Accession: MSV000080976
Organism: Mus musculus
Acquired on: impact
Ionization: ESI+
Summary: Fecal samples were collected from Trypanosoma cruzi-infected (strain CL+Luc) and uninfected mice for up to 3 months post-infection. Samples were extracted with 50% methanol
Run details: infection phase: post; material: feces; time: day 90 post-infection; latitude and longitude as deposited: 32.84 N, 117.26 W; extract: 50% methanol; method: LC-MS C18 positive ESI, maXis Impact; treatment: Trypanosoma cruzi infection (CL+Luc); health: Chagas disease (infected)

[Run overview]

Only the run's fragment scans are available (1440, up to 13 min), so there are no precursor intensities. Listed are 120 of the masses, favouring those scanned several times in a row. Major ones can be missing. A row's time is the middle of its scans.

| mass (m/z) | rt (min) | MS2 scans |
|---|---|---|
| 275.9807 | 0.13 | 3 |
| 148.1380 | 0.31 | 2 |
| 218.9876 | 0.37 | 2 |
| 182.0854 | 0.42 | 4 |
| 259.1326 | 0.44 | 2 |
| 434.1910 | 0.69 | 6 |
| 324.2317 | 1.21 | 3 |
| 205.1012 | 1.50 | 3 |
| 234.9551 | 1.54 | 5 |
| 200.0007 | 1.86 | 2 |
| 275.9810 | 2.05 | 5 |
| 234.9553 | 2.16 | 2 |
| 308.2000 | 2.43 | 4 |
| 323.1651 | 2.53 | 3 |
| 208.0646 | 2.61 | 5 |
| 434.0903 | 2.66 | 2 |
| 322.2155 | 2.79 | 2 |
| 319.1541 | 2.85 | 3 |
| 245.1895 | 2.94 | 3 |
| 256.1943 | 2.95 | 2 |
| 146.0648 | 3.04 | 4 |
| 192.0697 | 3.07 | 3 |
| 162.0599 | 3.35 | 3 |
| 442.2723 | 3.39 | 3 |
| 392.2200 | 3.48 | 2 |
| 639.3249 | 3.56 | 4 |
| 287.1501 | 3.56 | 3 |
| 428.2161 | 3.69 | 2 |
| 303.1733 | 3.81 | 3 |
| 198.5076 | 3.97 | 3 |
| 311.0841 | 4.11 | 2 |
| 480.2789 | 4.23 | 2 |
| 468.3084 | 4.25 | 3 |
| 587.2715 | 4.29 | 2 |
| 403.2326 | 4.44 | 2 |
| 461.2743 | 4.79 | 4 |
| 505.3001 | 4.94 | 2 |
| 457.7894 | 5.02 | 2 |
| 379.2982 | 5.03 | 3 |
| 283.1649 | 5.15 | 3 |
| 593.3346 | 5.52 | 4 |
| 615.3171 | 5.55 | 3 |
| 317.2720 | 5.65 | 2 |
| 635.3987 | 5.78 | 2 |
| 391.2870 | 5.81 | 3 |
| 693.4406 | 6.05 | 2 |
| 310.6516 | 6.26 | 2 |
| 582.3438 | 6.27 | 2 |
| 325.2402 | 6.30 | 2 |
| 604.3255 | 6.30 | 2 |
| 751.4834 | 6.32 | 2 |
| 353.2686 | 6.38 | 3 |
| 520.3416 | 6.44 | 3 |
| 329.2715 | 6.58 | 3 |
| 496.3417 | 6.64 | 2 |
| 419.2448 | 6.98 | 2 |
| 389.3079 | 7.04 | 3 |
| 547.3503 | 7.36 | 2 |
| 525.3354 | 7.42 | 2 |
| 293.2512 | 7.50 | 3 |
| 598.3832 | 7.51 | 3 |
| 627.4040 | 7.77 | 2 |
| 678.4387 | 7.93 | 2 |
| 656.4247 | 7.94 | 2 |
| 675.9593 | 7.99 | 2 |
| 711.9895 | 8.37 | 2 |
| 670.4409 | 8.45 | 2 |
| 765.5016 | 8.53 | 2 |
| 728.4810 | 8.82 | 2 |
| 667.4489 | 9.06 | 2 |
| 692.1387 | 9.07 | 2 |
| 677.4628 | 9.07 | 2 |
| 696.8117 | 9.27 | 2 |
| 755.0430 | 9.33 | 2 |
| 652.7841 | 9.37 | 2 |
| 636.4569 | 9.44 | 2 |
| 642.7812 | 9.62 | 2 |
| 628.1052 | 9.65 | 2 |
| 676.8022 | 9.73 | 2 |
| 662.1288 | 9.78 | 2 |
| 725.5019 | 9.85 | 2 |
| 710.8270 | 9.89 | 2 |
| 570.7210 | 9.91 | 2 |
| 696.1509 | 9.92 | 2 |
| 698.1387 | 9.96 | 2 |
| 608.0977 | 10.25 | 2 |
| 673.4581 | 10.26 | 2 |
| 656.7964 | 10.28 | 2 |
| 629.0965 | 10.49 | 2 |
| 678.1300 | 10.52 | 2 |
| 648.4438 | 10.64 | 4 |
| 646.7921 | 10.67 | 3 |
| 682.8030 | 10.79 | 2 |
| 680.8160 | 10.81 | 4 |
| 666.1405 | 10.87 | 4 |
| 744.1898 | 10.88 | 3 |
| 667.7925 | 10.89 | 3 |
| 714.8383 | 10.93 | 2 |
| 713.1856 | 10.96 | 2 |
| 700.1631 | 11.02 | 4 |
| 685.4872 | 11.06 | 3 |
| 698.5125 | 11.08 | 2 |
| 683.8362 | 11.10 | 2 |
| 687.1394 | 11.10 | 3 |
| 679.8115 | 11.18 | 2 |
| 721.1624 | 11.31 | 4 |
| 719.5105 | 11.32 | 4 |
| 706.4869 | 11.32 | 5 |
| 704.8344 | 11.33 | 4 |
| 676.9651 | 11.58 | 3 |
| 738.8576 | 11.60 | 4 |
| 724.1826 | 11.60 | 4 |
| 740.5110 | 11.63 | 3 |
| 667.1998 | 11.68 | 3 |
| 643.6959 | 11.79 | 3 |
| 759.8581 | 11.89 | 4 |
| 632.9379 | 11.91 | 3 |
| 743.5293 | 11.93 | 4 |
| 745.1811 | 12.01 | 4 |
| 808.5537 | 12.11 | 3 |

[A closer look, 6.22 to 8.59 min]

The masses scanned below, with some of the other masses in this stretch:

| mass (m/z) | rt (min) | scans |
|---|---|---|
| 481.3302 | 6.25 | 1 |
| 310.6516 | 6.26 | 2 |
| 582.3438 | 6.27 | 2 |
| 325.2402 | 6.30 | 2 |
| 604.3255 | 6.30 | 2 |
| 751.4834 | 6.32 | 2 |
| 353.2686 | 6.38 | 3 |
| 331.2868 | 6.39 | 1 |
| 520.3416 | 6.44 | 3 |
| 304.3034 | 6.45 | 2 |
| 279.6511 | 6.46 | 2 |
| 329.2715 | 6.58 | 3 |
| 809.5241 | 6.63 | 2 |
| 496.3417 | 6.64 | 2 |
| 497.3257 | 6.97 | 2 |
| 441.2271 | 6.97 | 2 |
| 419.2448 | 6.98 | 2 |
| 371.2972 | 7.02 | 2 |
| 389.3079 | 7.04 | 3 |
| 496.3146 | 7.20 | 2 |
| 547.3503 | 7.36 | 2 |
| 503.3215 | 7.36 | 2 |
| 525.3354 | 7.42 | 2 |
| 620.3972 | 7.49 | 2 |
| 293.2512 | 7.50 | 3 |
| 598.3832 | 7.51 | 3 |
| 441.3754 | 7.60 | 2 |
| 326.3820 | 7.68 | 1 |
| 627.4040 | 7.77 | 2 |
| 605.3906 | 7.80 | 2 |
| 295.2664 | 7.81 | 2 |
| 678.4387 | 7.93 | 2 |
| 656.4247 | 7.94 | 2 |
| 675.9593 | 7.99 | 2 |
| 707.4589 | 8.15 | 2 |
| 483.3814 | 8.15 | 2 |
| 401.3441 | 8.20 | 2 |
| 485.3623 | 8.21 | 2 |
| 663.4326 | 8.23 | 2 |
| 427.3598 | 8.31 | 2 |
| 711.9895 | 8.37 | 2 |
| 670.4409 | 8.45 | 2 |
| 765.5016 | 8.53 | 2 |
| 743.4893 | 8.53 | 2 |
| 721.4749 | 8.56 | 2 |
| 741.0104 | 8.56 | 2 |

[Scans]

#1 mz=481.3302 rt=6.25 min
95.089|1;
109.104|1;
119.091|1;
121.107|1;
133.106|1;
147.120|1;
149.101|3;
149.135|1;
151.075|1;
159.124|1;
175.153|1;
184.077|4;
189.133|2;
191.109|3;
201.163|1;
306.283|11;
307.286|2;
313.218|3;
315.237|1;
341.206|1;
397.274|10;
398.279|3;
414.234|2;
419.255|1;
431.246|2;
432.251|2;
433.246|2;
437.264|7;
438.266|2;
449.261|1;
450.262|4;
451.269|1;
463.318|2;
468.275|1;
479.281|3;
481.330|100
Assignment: Neutral losses: H2O to 463.318. Low-mass fragments fit 159.124 C6H15N4O+. No confident formula. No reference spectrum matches.

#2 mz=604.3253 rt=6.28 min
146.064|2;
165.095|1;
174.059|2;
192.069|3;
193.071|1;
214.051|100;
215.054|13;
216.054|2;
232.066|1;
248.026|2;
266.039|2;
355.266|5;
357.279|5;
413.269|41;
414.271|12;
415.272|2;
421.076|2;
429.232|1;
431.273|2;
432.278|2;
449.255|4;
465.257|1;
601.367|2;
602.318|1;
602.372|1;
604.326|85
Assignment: Ion formula probably C34H47NNaO7+. Estimated probability 0.64.
Peak assignments:
  214.051: C12H8NO3+
  355.266: C24H35O2+
  604.326: precursor
Chance of each structure for C34H47NO7 [M+Na]+:
  CC(CCC(=O)O)C1CCC2C3C(O)CC4CC(OC(=O)CC5C(=O)Nc6ccccc65)CCC4(C)C3CC(O)C12C (in silico): 23%
  not listed: 77%

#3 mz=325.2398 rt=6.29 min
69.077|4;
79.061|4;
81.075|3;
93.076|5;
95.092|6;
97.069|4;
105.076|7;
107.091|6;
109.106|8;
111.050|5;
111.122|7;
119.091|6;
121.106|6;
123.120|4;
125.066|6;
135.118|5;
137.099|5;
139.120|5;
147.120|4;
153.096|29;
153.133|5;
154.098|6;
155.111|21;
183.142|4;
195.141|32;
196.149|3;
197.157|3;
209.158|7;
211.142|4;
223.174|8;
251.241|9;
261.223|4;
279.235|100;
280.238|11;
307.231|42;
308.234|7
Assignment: Ion formula probably C19H33O4+. Estimated probability 0.74.
Peak assignments:
  135.118: C10H15+ (loss of C9H18O4)
  279.235: C18H31O2+ (loss of CH2O2)
  307.231: C19H31O3+ (loss of H2O)

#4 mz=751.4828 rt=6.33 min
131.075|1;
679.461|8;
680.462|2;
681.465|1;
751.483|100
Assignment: Ion formula probably C36H72NaO14+. Another ion of the same compound would help confirm this. Estimated probability 0.65.
Peak assignments:
  679.461: C33H68NaO12+ (loss of C3H4O2)
  751.483: precursor

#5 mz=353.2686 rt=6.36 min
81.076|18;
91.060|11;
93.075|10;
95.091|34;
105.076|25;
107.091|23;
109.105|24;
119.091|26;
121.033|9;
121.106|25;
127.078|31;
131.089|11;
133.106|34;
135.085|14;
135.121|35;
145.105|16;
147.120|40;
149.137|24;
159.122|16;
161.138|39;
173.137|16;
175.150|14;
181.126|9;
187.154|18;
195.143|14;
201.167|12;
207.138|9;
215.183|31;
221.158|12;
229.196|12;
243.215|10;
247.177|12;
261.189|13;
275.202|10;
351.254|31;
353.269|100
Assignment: Ion formula probably C21H37O4+. This scan alone may not settle the call. Some main peaks are unassigned, so the spectrum may be mixed.

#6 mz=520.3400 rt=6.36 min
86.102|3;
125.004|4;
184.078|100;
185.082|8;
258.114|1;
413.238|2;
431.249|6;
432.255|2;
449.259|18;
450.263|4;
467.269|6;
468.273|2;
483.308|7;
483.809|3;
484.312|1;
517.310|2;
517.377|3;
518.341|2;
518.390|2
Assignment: C26H51NO7P+; most likely C26H50NO7P as [M+H]+. No structure assigned. Estimated probability 0.89. Likely class: Glycerophospholipids.
Peak assignments:
  184.078: C12H10NO+

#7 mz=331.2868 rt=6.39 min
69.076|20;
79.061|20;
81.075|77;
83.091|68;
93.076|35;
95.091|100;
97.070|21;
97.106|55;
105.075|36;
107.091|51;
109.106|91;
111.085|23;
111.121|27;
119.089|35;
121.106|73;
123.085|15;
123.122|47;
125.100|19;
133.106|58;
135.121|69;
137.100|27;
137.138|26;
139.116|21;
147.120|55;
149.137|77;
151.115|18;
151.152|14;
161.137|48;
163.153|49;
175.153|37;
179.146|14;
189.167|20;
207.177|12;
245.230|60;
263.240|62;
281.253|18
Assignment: C19H39O4+; most likely C19H38O4 as [M+H]+. No structure assigned. Some main peaks are unassigned, so the spectrum may be mixed.

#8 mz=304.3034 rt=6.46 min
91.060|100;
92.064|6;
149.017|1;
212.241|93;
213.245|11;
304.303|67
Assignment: Ion formula probably C21H38N+. This scan alone may not settle the call. Some main peaks are unassigned, so the spectrum may be mixed.

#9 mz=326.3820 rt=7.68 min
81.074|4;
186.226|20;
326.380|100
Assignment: Ion formula probably C22H48N+. This scan alone may not settle the call.

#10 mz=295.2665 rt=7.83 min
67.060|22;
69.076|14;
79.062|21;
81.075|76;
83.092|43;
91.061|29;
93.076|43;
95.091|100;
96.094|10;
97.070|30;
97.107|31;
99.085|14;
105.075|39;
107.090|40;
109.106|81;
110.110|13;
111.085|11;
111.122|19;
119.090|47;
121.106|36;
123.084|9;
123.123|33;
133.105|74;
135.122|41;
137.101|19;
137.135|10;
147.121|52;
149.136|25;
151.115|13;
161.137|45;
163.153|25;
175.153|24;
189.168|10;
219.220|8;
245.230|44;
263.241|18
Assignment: Ion formula probably C19H35O2+. Some main peaks are unassigned, so the spectrum may be mixed.

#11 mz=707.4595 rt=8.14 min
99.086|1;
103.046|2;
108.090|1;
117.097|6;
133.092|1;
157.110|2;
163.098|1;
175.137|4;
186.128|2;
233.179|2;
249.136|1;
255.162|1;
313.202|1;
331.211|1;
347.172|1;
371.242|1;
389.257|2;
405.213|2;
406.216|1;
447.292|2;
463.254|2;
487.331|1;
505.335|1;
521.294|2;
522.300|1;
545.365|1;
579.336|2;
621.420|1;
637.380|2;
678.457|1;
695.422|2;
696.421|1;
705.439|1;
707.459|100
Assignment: Ion formula probably C34H68NaO13+. This scan alone may not settle the call.

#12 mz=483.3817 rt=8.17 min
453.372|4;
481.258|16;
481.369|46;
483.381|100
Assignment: Ion formula probably C30H52NaO3+. This scan alone may not settle the call.

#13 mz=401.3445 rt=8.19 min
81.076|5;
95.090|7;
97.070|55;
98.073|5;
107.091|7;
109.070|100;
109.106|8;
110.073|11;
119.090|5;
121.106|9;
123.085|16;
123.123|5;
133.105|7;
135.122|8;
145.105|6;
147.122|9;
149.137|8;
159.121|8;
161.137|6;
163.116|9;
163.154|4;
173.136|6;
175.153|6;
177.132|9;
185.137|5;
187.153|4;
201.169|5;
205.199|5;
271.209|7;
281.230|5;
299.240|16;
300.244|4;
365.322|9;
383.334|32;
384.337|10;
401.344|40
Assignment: C27H45O2+; most likely C27H44O2 as [M+H]+. No structure assigned. Some main peaks are unassigned, so the spectrum may be mixed.

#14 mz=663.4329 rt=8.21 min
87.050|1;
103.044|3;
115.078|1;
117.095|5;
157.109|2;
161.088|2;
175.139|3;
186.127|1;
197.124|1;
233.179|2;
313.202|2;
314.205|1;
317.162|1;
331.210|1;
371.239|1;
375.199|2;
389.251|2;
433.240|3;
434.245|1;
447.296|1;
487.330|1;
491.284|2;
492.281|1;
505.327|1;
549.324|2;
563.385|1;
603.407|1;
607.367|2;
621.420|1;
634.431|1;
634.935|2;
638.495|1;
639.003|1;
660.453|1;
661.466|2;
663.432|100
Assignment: Neutral losses: C2H2O to 621.420, C4H8 to 607.367. Low-mass fragments fit 157.109 C6H13N4O+. No confident formula. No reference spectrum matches.

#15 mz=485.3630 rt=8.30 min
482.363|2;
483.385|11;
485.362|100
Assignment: The ion is C29H50NaO4+. Another ion of the same compound would help confirm this.

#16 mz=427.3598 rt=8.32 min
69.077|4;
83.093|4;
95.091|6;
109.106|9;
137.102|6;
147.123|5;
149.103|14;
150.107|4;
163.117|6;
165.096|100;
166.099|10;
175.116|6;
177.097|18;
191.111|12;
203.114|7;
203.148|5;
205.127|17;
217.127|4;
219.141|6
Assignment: The ion is C29H47O2+. This scan alone may not settle the call. Some main peaks are unassigned, so the spectrum may be mixed.

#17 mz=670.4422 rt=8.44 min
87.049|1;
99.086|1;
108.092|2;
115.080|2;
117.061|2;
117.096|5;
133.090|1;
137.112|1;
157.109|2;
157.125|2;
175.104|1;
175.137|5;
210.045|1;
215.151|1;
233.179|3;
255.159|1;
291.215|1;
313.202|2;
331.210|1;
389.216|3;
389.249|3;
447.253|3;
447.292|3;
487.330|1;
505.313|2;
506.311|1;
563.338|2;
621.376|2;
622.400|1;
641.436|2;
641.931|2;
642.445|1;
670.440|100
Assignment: Neutral losses: CO to 642.445. Low-mass fragments fit 157.109 C6H13N4O+. No confident formula. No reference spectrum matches.

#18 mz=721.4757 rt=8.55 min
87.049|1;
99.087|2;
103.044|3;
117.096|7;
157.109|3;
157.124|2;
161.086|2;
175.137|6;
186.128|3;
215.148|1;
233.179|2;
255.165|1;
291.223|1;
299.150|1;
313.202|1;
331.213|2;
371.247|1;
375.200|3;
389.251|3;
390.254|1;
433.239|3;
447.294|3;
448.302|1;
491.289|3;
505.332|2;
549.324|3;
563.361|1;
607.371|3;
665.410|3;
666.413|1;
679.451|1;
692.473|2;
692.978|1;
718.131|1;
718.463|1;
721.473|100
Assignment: Neutral losses: C4H8 to 665.410. Low-mass fragments fit 157.124 C9H17O2+. No confident formula. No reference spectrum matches.

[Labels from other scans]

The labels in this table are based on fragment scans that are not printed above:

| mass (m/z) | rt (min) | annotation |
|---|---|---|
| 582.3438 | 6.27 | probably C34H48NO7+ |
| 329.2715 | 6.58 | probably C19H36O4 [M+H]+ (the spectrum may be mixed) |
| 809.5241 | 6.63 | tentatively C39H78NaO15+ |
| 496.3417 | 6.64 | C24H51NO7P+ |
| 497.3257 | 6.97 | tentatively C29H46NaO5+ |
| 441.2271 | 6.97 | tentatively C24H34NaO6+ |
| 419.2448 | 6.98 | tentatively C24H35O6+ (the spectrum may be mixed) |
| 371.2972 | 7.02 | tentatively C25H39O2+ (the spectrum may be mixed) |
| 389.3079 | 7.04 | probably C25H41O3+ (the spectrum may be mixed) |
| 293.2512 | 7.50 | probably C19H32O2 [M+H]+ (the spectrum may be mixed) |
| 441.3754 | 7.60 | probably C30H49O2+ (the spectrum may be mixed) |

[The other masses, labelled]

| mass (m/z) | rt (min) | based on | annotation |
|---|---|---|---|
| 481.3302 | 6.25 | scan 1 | unknown |
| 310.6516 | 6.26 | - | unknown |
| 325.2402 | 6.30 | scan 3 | tentatively C19H33O4+ |
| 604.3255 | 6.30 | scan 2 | tentatively C34H47NNaO7+ |
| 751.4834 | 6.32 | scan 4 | tentatively C36H72NaO14+ |
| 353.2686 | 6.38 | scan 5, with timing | tentatively C21H37O4+ (the spectrum may be mixed), though it may just be [M+Na]+ of the molecule that gives 331.2868 (C19H38O4) |
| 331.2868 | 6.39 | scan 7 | probably C19H38O4 [M+H]+ (the spectrum may be mixed) |
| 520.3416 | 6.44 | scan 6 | probably C26H50NO7P [M+H]+ |
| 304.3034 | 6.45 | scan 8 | tentatively C21H38N+ (the spectrum may be mixed) |
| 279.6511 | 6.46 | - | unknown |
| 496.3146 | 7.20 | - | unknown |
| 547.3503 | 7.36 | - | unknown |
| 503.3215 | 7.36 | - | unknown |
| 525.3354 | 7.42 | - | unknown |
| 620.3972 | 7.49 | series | probably an ethoxylated polymer, in a series with steps of C2H4O |
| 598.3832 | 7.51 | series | probably an ethoxylated polymer, in a series with steps of C2H4O |
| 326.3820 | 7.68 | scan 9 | tentatively C22H48N+ |
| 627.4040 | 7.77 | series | probably an ethoxylated polymer, in a series with steps of C2H4O |
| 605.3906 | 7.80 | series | probably an ethoxylated polymer, in a series with steps of C2H4O |
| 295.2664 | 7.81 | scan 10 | tentatively C19H35O2+ (the spectrum may be mixed) |
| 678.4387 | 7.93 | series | probably an ethoxylated polymer, in a series with steps of C2H4O |
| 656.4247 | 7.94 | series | probably an ethoxylated polymer, in a series with steps of C2H4O |
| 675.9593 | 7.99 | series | probably an ethoxylated polymer, in a series with steps of C2H4O |
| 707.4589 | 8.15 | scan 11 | tentatively C34H68NaO13+, in a PEG-type series, so probably a contaminant |
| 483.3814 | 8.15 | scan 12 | tentatively C30H52NaO3+ |
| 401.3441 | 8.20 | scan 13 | probably C27H44O2 [M+H]+ (the spectrum may be mixed) |
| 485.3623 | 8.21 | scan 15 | probably C29H50NaO4+ |
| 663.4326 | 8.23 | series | probably an ethoxylated polymer, in a series with steps of C2H4O |
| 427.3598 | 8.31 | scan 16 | probably C29H47O2+ (the spectrum may be mixed) |
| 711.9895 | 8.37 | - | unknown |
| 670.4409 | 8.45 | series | probably an ethoxylated polymer, in a series with steps of C2H4O |
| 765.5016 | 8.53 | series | probably an ethoxylated polymer, in a series with steps of C2H4O |
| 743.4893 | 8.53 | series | probably an ethoxylated polymer, in a series with steps of C2H4O |
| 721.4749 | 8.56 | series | probably an ethoxylated polymer, in a series with steps of C2H4O |
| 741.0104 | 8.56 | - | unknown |